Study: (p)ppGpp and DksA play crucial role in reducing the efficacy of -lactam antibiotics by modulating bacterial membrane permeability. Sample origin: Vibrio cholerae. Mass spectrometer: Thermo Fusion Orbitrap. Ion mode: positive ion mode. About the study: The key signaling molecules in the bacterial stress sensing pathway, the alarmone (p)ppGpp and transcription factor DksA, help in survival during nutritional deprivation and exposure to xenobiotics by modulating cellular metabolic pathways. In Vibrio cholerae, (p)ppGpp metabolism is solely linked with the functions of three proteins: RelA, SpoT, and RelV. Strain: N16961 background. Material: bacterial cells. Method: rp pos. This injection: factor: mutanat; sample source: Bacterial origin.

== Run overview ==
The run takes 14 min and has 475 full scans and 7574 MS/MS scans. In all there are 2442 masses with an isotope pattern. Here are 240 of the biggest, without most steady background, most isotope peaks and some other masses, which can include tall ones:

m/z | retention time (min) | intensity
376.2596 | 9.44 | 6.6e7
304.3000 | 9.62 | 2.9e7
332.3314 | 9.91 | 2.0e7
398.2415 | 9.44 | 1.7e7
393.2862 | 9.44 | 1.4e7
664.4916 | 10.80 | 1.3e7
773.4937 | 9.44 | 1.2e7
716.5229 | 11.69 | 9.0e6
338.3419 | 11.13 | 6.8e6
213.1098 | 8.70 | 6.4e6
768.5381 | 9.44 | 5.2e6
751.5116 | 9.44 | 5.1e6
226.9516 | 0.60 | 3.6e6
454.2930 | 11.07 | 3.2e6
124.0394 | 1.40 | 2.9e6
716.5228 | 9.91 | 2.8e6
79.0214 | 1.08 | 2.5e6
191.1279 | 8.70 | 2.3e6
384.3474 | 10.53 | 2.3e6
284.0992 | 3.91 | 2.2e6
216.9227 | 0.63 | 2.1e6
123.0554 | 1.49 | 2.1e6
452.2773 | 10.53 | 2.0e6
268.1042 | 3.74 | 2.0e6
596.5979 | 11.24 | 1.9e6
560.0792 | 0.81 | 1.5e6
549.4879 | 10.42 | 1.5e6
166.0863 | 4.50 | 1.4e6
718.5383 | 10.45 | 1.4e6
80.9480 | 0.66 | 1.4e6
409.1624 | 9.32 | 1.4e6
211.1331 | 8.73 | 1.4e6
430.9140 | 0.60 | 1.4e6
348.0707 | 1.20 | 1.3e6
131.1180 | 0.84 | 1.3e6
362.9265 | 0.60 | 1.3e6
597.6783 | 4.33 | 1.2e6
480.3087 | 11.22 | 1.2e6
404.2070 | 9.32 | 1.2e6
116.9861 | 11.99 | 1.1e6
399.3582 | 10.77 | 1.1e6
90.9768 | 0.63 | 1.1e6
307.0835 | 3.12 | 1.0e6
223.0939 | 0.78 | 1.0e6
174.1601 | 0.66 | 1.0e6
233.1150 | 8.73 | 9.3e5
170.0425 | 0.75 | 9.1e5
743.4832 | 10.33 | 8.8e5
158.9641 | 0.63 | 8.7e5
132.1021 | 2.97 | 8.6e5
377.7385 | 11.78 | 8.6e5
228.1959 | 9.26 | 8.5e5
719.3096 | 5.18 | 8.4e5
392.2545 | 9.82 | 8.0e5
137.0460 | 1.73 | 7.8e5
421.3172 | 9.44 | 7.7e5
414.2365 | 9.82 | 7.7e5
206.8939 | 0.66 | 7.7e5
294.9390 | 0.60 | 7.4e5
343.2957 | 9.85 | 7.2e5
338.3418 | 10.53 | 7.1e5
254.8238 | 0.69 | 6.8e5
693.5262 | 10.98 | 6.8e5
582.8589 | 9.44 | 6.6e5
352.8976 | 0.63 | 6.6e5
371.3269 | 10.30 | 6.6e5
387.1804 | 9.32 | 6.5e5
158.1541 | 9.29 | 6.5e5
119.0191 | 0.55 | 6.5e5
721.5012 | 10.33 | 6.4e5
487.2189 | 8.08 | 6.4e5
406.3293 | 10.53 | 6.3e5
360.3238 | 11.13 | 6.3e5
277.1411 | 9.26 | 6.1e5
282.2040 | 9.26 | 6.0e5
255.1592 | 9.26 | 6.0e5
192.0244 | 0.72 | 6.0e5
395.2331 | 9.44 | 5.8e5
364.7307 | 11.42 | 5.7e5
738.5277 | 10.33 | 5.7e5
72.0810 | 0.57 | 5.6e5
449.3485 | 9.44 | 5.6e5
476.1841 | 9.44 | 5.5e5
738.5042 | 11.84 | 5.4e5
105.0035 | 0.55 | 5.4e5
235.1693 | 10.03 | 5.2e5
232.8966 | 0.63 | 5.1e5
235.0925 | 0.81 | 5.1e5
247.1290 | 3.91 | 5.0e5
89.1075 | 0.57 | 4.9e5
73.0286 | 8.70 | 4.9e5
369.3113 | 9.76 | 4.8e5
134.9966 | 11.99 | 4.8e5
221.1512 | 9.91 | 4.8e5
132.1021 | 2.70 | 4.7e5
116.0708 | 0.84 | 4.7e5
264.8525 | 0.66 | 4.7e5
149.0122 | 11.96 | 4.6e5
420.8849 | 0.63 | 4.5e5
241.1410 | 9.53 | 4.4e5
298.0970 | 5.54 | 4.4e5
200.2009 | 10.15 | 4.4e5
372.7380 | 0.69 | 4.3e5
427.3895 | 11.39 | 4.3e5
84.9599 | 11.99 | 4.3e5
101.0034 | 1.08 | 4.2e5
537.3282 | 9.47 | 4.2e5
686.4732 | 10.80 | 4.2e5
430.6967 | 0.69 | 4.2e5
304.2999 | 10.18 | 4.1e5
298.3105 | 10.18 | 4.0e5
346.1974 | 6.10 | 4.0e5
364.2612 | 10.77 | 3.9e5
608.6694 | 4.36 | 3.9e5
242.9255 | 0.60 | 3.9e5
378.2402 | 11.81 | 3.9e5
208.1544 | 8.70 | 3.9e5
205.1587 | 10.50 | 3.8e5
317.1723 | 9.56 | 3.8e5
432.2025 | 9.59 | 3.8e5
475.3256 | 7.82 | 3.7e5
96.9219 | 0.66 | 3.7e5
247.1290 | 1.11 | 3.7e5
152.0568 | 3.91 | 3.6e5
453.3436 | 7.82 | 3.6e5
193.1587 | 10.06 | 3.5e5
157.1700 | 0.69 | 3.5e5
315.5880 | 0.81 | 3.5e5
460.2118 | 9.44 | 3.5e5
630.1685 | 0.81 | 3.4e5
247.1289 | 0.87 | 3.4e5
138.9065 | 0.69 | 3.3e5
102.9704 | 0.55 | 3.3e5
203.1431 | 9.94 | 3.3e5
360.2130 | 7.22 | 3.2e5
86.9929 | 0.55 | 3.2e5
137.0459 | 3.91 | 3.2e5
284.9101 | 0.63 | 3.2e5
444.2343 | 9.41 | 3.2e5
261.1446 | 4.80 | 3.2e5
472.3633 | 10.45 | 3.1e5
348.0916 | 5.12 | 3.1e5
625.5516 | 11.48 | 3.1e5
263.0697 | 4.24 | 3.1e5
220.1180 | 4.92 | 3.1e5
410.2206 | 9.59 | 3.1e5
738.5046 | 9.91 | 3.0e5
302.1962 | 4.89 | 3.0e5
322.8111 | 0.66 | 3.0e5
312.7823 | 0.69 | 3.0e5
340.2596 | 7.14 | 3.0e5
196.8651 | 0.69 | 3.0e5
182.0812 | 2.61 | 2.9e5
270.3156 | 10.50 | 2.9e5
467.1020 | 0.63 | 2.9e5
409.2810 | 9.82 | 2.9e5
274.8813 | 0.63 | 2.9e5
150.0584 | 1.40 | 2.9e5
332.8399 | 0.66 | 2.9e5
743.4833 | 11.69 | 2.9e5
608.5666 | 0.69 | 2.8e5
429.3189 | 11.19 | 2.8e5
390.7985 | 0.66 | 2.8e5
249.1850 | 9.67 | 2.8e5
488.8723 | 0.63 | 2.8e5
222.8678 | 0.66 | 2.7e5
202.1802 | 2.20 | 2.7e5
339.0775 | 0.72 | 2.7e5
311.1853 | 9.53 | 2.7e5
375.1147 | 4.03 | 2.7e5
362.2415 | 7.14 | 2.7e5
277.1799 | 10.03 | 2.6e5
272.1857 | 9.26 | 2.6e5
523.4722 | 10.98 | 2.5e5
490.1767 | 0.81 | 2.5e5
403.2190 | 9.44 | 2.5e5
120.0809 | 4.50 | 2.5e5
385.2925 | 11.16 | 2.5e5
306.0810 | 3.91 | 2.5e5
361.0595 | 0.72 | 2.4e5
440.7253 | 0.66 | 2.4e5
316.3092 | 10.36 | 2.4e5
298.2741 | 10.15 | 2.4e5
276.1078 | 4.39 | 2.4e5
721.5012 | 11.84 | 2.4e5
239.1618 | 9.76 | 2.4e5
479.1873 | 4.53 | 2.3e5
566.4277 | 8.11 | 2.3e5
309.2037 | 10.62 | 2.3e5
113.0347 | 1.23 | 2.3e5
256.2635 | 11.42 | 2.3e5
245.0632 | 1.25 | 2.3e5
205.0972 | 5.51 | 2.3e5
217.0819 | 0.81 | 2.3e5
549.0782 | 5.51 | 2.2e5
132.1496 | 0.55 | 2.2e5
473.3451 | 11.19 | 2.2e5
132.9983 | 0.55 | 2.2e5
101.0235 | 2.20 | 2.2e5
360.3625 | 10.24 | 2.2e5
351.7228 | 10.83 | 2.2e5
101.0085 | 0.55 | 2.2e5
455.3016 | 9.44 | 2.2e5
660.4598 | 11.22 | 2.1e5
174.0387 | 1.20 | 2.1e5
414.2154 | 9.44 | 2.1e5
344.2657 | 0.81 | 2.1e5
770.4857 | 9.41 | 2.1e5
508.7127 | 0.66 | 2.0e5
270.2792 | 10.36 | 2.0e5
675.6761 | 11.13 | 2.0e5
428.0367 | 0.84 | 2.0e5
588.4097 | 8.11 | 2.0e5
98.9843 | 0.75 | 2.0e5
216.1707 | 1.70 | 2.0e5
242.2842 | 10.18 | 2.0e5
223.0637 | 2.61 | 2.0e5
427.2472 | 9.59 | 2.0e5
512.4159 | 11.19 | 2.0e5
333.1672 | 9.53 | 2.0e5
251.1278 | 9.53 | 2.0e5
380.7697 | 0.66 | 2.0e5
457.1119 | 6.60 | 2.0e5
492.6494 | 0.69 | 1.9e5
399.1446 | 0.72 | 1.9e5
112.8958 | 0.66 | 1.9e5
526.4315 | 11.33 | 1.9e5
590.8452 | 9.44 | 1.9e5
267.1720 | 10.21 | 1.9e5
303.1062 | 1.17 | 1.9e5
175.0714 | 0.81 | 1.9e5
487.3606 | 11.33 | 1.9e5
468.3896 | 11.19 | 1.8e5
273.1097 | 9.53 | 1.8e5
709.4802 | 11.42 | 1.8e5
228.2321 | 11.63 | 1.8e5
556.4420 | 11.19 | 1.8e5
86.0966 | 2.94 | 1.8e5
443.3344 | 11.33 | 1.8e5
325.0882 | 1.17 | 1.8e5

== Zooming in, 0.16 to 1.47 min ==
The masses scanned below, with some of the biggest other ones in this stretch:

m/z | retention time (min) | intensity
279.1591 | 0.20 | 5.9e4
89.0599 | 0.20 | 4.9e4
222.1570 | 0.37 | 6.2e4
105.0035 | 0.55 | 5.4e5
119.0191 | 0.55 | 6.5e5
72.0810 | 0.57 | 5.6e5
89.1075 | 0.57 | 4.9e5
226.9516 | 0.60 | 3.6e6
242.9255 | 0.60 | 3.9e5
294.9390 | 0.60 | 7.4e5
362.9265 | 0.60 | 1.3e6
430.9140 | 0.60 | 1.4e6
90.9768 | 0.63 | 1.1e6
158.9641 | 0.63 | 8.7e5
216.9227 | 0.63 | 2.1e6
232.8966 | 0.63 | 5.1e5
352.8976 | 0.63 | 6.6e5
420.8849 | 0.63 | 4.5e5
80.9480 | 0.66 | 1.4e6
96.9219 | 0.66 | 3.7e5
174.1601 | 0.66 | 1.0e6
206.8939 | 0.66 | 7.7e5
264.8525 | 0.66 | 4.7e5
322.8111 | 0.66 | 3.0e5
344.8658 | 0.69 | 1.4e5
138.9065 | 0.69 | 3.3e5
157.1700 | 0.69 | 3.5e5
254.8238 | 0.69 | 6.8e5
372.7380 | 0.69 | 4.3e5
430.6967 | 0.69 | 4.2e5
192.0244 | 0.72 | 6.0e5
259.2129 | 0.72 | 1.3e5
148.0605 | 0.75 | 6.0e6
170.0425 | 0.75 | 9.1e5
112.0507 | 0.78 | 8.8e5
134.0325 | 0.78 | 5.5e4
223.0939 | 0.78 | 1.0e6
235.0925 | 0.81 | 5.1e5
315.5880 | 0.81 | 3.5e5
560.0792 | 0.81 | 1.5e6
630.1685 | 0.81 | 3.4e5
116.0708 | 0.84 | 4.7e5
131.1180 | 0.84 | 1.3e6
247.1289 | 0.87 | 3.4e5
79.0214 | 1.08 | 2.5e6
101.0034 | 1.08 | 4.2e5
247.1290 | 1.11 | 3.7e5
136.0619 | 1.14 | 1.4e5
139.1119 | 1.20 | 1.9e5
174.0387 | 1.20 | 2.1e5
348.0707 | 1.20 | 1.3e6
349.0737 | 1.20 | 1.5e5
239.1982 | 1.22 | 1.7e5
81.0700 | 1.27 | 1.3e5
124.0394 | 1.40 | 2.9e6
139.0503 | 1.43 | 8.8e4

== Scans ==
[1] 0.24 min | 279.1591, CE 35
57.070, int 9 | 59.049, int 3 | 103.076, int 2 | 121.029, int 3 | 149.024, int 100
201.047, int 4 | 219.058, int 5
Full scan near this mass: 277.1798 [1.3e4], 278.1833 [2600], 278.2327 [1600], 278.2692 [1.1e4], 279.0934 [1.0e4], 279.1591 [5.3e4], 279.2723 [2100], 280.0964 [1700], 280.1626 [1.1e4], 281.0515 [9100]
[M+H]+ of C16H22O4; probably Dibutyl phthalate, CCCCOC(=O)c1ccccc1C(=O)OCCCC or a near isomer. (p = 0.82). Likely class: Benzene and substituted derivatives.
Fragment ions: m/z 149.024 C8H5O3+; m/z 57.070 C4H9+

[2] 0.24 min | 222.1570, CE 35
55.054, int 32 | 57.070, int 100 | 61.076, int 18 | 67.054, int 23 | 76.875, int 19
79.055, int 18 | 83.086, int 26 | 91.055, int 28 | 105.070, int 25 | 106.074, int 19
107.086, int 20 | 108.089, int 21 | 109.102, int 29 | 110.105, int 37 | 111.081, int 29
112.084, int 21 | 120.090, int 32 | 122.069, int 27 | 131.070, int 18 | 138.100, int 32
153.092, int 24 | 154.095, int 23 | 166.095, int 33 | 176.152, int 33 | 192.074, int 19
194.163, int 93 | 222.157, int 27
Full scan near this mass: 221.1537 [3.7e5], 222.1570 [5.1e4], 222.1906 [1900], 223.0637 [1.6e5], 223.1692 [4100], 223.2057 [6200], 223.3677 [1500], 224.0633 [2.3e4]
Composition C14H21O2+; not identified further. What was isolated is the M+1 isotope of that ion.

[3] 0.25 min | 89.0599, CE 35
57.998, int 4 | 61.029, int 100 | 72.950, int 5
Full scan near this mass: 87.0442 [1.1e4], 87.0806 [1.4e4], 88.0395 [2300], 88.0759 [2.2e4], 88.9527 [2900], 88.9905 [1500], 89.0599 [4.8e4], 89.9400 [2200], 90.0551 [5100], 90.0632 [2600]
Tentatively Ethyl acetate, CCOC(C)=O (C4H8O2, [M+H]+). A better scan would help confirm this. (p = 0.51).
Fragment ions: m/z 61.029 C2H5O2+ (C2H4 lost)
Structure candidates for C4H8O2 [M+H]+, most likely first: Ethyl acetate, CCOC(C)=O, p=0.51; Isopropyl formate, CC(C)OC=O, p=0.08; none of these, p=0.41

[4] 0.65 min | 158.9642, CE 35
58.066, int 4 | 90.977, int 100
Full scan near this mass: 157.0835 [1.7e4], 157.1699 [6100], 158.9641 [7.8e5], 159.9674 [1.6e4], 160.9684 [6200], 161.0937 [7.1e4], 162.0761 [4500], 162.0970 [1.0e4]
Likely salt cluster ion. (p = 0.65)

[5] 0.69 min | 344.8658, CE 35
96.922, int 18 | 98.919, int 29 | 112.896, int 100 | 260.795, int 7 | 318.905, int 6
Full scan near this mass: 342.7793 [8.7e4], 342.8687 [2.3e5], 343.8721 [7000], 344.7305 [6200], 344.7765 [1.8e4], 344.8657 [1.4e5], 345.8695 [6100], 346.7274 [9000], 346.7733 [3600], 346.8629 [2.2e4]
Likely inorganic or metal-containing ion. (p = 0.65)

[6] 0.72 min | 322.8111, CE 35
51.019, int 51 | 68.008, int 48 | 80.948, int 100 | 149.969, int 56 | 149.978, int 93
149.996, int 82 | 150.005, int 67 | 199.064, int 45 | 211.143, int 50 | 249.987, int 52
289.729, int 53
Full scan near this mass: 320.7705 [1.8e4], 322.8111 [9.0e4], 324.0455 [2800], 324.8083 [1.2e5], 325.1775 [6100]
Likely inorganic or metal-containing ion. A better scan would help confirm this. (p = 0.78)

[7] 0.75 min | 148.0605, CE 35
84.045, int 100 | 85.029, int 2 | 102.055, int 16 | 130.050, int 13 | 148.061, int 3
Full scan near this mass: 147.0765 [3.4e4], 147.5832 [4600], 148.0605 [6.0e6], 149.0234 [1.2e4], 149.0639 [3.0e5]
[M+H]+ of C5H9NO4: glutamic acid, NC(CCC(=O)O)C(=O)O. (p = 0.94). Likely class: Carboxylic acids and derivatives.
Fragment ions: m/z 148.061 C5H10NO4+ (precursor); m/z 130.050 C5H8NO3+ (H2O lost); m/z 102.055 C4H8NO2+ (CH2O2 lost); m/z 84.045 C4H6NO+ (CH2O2 + H2O lost)
Structure candidates for C5H9NO4 [M+H]+, most likely first: glutamic acid, NC(CCC(=O)O)C(=O)O, p=0.94; none of these, p=0.06

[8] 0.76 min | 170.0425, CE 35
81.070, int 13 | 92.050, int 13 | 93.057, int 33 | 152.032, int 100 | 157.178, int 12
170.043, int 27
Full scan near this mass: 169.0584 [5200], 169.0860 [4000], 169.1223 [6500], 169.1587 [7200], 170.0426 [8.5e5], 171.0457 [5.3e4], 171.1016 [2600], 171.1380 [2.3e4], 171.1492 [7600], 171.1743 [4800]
Appears at about the same time as scan 7, and together they fit one molecule, C5H9NO4, as [M+H]+ there and [M+Na]+ here. Likely glutamic acid, NC(CCC(=O)O)C(=O)O (C5H9NO4, [M+Na]+). (p = 0.74).
Fragment ions: m/z 170.043 C5H9NNaO4+ (precursor); m/z 152.032 C5H7NNaO3+ (H2O lost)
Structure candidates for C5H9NO4 [M+Na]+, most likely first: glutamic acid, NC(CCC(=O)O)C(=O)O, p=0.74; none of these, p=0.26

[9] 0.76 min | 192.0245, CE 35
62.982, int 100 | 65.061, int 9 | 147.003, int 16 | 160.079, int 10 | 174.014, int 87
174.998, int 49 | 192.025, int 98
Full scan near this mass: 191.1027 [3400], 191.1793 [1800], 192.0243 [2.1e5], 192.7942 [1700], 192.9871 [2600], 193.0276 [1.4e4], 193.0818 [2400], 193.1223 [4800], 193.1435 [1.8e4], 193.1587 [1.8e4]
Comes out with scan 7, and together they fit one molecule, C5H9NO4, as [M+H]+ there and [M+2Na-H]+ here. Without that clue: Losses from the precursor: NH3 to 174.998, H2O to 174.014, CH3NO to 147.003, C5H7NO3 to 62.982.

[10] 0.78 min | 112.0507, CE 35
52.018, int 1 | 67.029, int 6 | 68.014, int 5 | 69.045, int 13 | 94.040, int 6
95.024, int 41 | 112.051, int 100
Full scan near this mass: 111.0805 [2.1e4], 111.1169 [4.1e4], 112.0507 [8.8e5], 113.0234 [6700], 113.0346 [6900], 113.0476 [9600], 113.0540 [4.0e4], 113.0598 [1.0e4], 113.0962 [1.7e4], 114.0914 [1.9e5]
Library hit: Cytosine; C4H5N3O; [M+H]+; n1ccc(=N)[nH]c1O. (Organoheterocyclic compounds > Diazines).
Fragment ions: m/z 112.051 C4H6N3O+ (precursor); m/z 95.024 C4H3N2O+ (NH3 lost); m/z 94.040 C4H4N3+ (H2O lost); m/z 69.045 C3H5N2+ (HNCO lost); m/z 68.014 C3H2NO+ (CH4N2 lost); m/z 67.029 C3H3N2+ (CH3NO lost)

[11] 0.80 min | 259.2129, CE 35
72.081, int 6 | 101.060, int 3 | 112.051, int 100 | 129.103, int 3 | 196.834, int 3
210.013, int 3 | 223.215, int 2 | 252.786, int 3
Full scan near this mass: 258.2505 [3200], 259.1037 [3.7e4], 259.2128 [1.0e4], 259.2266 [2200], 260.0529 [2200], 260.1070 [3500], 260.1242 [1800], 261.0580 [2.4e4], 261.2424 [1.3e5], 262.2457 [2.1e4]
Ion C12H27N4O2+, likely [M+H]+ of C12H26N4O2; structure open. (p = 0.91) Likely class: Carboxylic acids and derivatives. A better scan would help confirm this. The spectrum may be mixed.
Fragment ions: m/z 112.051 C4H6N3O+; m/z 72.081 C4H10N+
Structure candidates for C12H26N4O2 [M+H]+, most likely first: CC(=O)NC(CCCCN)C(=O)NCCCCN (in silico), p=0.17; none of these, p=0.83

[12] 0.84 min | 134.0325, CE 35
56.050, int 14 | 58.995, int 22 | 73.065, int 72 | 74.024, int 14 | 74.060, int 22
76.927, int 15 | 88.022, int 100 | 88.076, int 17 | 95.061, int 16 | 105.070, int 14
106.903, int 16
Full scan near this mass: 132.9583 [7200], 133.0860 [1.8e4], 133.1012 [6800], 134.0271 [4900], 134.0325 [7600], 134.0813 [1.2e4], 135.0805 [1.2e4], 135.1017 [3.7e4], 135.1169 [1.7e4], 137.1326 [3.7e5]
Comes out with scan 10, and the two masses fit one molecule, C4H5N3O, as [M+H]+ there and [M+Na]+ here. So this ion is probably C4H5N3NaO+.

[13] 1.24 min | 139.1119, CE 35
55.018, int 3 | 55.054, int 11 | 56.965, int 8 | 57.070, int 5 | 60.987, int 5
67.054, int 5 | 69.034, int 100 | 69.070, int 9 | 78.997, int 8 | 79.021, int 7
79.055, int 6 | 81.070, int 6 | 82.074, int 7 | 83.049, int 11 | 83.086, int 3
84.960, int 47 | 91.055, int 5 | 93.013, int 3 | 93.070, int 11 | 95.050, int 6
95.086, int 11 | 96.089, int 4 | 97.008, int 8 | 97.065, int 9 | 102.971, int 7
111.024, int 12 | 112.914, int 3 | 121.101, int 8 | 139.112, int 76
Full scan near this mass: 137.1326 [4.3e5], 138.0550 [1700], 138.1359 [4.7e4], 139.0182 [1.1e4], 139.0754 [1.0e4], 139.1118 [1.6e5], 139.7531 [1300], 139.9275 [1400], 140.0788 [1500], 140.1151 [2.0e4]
Ion C9H15O+, likely [M+H]+ of C9H14O; structure open. (p = 0.84). Likely class: Organooxygen compounds.
Fragment ions: m/z 139.112 C9H15O+ (precursor); m/z 121.101 C9H13+ (H2O lost); m/z 97.065 C6H9O+ (C3H6 lost); m/z 95.086 C7H11+ (C2H4O lost); m/z 95.050 C6H7O+ (C3H8 lost); m/z 93.070 C7H9+ (C2H6O lost); m/z 91.055 C7H7+; m/z 83.049 C5H7O+ (C4H8 lost); m/z 81.070 C6H9+ (C3H6O lost); m/z 79.055 C6H7+ (C3H8O lost); m/z 69.070 C5H9+ (C4H6O lost); m/z 69.034 C4H5O+ (C5H10 lost); m/z 67.054 C5H7+ (C4H8O lost); m/z 57.070 C4H9+ (C5H6O lost); m/z 55.054 C4H7+ (C5H8O lost)
Structure candidates for C9H14O [M+H]+, most likely first: Isophorone, CC1=CC(=O)CC(C)(C)C1, p=0.49; 3,4,5-trimethylcyclohex-2-en-1-one, CC1=CC(=O)CC(C)C1C, p=0.09; 3,5-dimethylcyclohept-2-en-1-one, CC1=CC(=O)CCC(C)C1, p=0.05; 5-ethyl-3-methylcyclohex-2-en-1-one, CCC1CC(=O)C=C(C)C1, p=0.05; none of these, p=0.32

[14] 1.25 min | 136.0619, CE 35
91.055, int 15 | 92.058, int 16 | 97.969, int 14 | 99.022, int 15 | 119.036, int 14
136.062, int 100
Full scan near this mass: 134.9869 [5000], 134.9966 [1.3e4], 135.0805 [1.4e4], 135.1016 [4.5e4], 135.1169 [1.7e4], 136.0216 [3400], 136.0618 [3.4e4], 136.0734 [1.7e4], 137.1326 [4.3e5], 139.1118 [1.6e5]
Composition C5H6N5+; not identified further. Possibly formed in the source.

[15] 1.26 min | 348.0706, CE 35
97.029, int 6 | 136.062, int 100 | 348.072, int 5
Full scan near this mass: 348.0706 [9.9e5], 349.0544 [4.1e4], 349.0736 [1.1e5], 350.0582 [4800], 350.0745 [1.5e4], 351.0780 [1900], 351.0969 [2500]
Tentatively adenosine 5'-monophosphate, Nc1ncnc2c1ncn2C1OC(COP(=O)(O)O)C(O)C1O or a related isomer (C10H14N5O7P, [M+H]+). (p = 0.64).
Fragment ions: m/z 348.072 C10H15N5O7P+ (precursor); m/z 136.062 C5H6N5+; m/z 97.029 C5H5O2+
Structure candidates, most likely first: adenosine 5'-monophosphate, Nc1ncnc2c1ncn2C1OC(COP(=O)(O)O)C(O)C1O as [M+H]+, p=0.41; 2'-Adenylic acid, Nc1ncnc2c1ncn2C1OC(CO)C(O)C1OP(=O)(O)O as [M+H]+, p=0.11; 3'-AMP, Nc1ncnc2c1ncn2C1OC(CO)C(OP(=O)(O)O)C1O as [M+H]+, p=0.05; Nc1ncnc2c1ncn2C1OC(CO)C(O[P+](O)(O)O)C1O as [M]+, p=0.04; Alpha-adenosine monophosphate, Nc1ncnc2ncn(C3OC(COP(=O)(O)O)C(O)C3O)c12 as [M+H]+, p=0.04; none of these, p=0.35

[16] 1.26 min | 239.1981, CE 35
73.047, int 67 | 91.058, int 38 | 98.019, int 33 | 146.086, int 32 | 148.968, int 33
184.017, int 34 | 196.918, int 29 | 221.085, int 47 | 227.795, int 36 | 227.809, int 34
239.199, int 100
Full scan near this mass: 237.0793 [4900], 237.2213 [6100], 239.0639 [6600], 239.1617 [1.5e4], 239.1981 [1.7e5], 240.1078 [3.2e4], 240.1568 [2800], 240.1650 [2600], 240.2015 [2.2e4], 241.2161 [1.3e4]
Likely siloxane background ion. A better scan would help confirm this. (p = 0.93)

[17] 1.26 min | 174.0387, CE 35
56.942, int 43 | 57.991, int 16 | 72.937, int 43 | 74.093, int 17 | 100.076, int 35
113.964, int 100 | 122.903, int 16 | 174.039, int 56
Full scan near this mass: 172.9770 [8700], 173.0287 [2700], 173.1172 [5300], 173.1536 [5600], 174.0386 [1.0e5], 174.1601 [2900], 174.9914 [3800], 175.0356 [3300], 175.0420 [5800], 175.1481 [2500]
Composition C5H5N5NaO+; not identified further. Another ion of the same compound would help confirm this. Much of the strong signal is not assigned to this ion.

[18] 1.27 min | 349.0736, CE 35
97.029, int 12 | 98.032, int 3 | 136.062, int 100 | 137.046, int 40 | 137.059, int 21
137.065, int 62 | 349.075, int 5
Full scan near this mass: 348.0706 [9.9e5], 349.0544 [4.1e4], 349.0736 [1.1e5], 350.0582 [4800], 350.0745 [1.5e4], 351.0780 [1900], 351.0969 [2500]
Tentatively adenosine 5'-monophosphate, Nc1ncnc2c1ncn2C1OC(COP(=O)(O)O)C(O)C1O or a related isomer (C10H14N5O7P, [M+H]+). What was isolated is the M+1 isotope of that ion. (p = 0.59)

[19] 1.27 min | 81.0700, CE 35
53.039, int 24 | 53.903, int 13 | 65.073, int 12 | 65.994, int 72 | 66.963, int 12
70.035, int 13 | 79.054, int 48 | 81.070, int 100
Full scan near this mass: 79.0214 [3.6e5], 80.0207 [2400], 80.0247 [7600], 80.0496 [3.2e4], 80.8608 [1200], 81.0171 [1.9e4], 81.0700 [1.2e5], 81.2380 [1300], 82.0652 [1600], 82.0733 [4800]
Ion formula probably C6H9+. A better scan would help confirm this.

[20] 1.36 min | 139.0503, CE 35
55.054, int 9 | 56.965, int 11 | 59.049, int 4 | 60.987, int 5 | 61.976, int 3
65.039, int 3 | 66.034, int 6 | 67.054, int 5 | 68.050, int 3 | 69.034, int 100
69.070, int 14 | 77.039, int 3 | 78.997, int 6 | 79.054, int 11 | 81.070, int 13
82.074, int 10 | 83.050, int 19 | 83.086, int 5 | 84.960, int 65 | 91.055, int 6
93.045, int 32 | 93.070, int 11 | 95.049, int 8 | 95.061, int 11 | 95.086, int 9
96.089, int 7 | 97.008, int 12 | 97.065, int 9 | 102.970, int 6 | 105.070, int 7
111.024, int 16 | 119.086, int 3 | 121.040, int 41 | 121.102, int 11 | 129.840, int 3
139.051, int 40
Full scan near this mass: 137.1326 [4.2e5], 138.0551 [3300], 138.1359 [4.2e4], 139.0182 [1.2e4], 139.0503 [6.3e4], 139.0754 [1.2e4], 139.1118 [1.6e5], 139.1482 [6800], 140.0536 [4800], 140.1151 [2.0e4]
Ion C6H7N2O2+, likely [M+H]+ of C6H6N2O2; structure open. (p = 0.96).
Fragment ions: m/z 139.051 C6H7N2O2+ (precursor); m/z 121.040 C6H5N2O+ (H2O lost); m/z 95.061 C5H7N2+ (CO2 lost); m/z 93.045 C5H5N2+ (CH2O2 lost); m/z 83.050 C5H7O+ (CN2O lost); m/z 69.034 C4H5O+ (C2H2N2O lost); m/z 67.054 C5H7+ (CN2O2 lost); m/z 66.034 C4H4N+ (C2H3NO2 lost); m/z 55.054 C4H7+ (C2N2O2 lost)
Structure candidates for C6H6N2O2 [M+H]+, most likely first: Urocanic acid, O=C(O)C=Cc1cnc[nH]1, p=0.44; 2-(1H-pyrimidin-6-ylidene)acetic acid, O=C(O)C=C1C=CN=CN1, p=0.10; 2-cyanoethyl-isoxazolin-5-one, N#CCCC1=NOC(=O)C1, p=0.03; 1H-1,4-diazepine-7-carboxylic acid, O=C(O)C1=CC=NC=CN1, p=0.03; 3-imino-4H-pyridine-2-carboxylic acid, N=C1CC=CN=C1C(=O)O, p=0.03; none of these, p=0.37

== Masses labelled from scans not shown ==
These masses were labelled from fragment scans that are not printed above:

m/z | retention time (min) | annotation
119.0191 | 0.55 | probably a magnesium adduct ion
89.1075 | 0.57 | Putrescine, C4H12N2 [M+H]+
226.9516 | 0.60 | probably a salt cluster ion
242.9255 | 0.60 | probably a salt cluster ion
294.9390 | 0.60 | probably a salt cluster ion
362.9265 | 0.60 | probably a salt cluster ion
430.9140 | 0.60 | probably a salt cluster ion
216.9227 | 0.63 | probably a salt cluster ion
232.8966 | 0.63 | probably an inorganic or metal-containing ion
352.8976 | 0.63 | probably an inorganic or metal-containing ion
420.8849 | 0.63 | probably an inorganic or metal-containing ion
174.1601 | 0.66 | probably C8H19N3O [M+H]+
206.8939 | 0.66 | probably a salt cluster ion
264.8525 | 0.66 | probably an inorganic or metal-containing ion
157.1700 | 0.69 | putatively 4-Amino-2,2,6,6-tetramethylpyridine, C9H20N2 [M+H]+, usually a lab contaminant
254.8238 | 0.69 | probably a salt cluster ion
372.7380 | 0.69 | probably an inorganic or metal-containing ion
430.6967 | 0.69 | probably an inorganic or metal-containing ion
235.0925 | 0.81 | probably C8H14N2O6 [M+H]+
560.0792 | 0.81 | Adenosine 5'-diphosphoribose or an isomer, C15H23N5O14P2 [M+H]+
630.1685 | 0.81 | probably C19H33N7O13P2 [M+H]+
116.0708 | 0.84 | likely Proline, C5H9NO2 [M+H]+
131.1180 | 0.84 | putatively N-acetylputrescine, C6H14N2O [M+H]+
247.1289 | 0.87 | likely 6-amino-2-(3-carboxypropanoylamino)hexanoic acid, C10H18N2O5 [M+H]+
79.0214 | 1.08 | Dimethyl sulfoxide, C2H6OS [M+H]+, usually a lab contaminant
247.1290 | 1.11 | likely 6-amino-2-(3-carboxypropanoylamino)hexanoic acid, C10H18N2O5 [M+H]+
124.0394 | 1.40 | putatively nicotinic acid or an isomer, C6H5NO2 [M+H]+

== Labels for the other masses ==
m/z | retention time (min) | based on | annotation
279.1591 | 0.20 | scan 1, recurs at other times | likely Dibutyl phthalate or an isomer, C16H22O4 [M+H]+, usually a lab contaminant (perhaps background, or a peak's tail)
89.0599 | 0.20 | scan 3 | tentatively Ethyl acetate, C4H8O2 [M+H]+, usually a lab contaminant
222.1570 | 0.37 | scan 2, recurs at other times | perhaps an isotope peak of C14H21O2+ (perhaps background, or a peak's tail)
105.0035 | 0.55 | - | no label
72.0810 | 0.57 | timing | probably [M+H-NH3]+ of the molecule that gives 89.1075 (Putrescine)
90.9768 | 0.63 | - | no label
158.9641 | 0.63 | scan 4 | probably a salt cluster ion
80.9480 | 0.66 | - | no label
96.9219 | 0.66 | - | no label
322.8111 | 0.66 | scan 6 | probably an inorganic or metal-containing ion
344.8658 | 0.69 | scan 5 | probably an inorganic or metal-containing ion
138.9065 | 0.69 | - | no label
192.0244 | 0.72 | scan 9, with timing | probably [M+2Na-H]+ of the molecule that gives 148.0605 (glutamic acid)
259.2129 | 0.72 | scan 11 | probably C12H26N4O2 [M+H]+ (the spectrum may be mixed)
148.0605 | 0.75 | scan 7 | glutamic acid, C5H9NO4 [M+H]+
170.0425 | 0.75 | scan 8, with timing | probably [M+Na]+ of the molecule that gives 148.0605 (glutamic acid)
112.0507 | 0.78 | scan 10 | putatively Cytosine, C4H5N3O [M+H]+
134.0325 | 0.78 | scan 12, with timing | probably [M+Na]+ of the molecule that gives 112.0507 (putatively Cytosine)
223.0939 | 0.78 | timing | probably [2M+H]+ of the molecule that gives 112.0507 (putatively Cytosine)
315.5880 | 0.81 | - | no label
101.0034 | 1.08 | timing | probably [M+Na]+ of the molecule that gives 79.0214 (Dimethyl sulfoxide), usually a lab contaminant
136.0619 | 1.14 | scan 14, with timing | C5H6N5+, probably an in-source fragment of the molecule that gives 348.0707 (tentatively adenosine 5'-monophosphate or an isomer)
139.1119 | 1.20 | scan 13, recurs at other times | probably C9H14O [M+H]+ (perhaps background, or a peak's tail)
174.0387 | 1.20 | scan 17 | probably C5H5N5NaO+ (the spectrum may be mixed)
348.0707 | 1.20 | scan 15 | tentatively adenosine 5'-monophosphate or an isomer, C10H14N5O7P [M+H]+
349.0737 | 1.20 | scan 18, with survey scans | probably an isotope peak of 348.0707
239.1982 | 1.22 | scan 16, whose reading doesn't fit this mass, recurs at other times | no label (perhaps background, or a peak's tail)
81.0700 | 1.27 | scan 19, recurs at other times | tentatively C6H9+ (perhaps background, or a peak's tail)
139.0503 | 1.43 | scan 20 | probably C6H6N2O2 [M+H]+

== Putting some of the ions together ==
- At 0.57 min, 2 masses probably come from one molecule, Putrescine (C4H12N2): 89.1075 [M+H]+ and 72.0810 [M+H-NH3]+.
- At 0.75 min, 3 masses probably come from one molecule, glutamic acid (C5H9NO4): 148.0605 [M+H]+, 170.0425 [M+Na]+ and 192.0244 [M+2Na-H]+.
- At 0.78 min, 3 masses probably come from one molecule, putatively Cytosine (C4H5N3O): 112.0507 [M+H]+, 134.0325 [M+Na]+ and 223.0939 [2M+H]+.
- At 1.08 min, 2 masses probably come from one molecule, Dimethyl sulfoxide (C2H6OS), usually a lab contaminant: 79.0214 [M+H]+ and 101.0034 [M+Na]+.
- At 1.20 min, 2 masses probably come from one molecule, tentatively adenosine 5'-monophosphate or an isomer (C10H14N5O7P): 348.0707 [M+H]+ and 136.0619 fragment.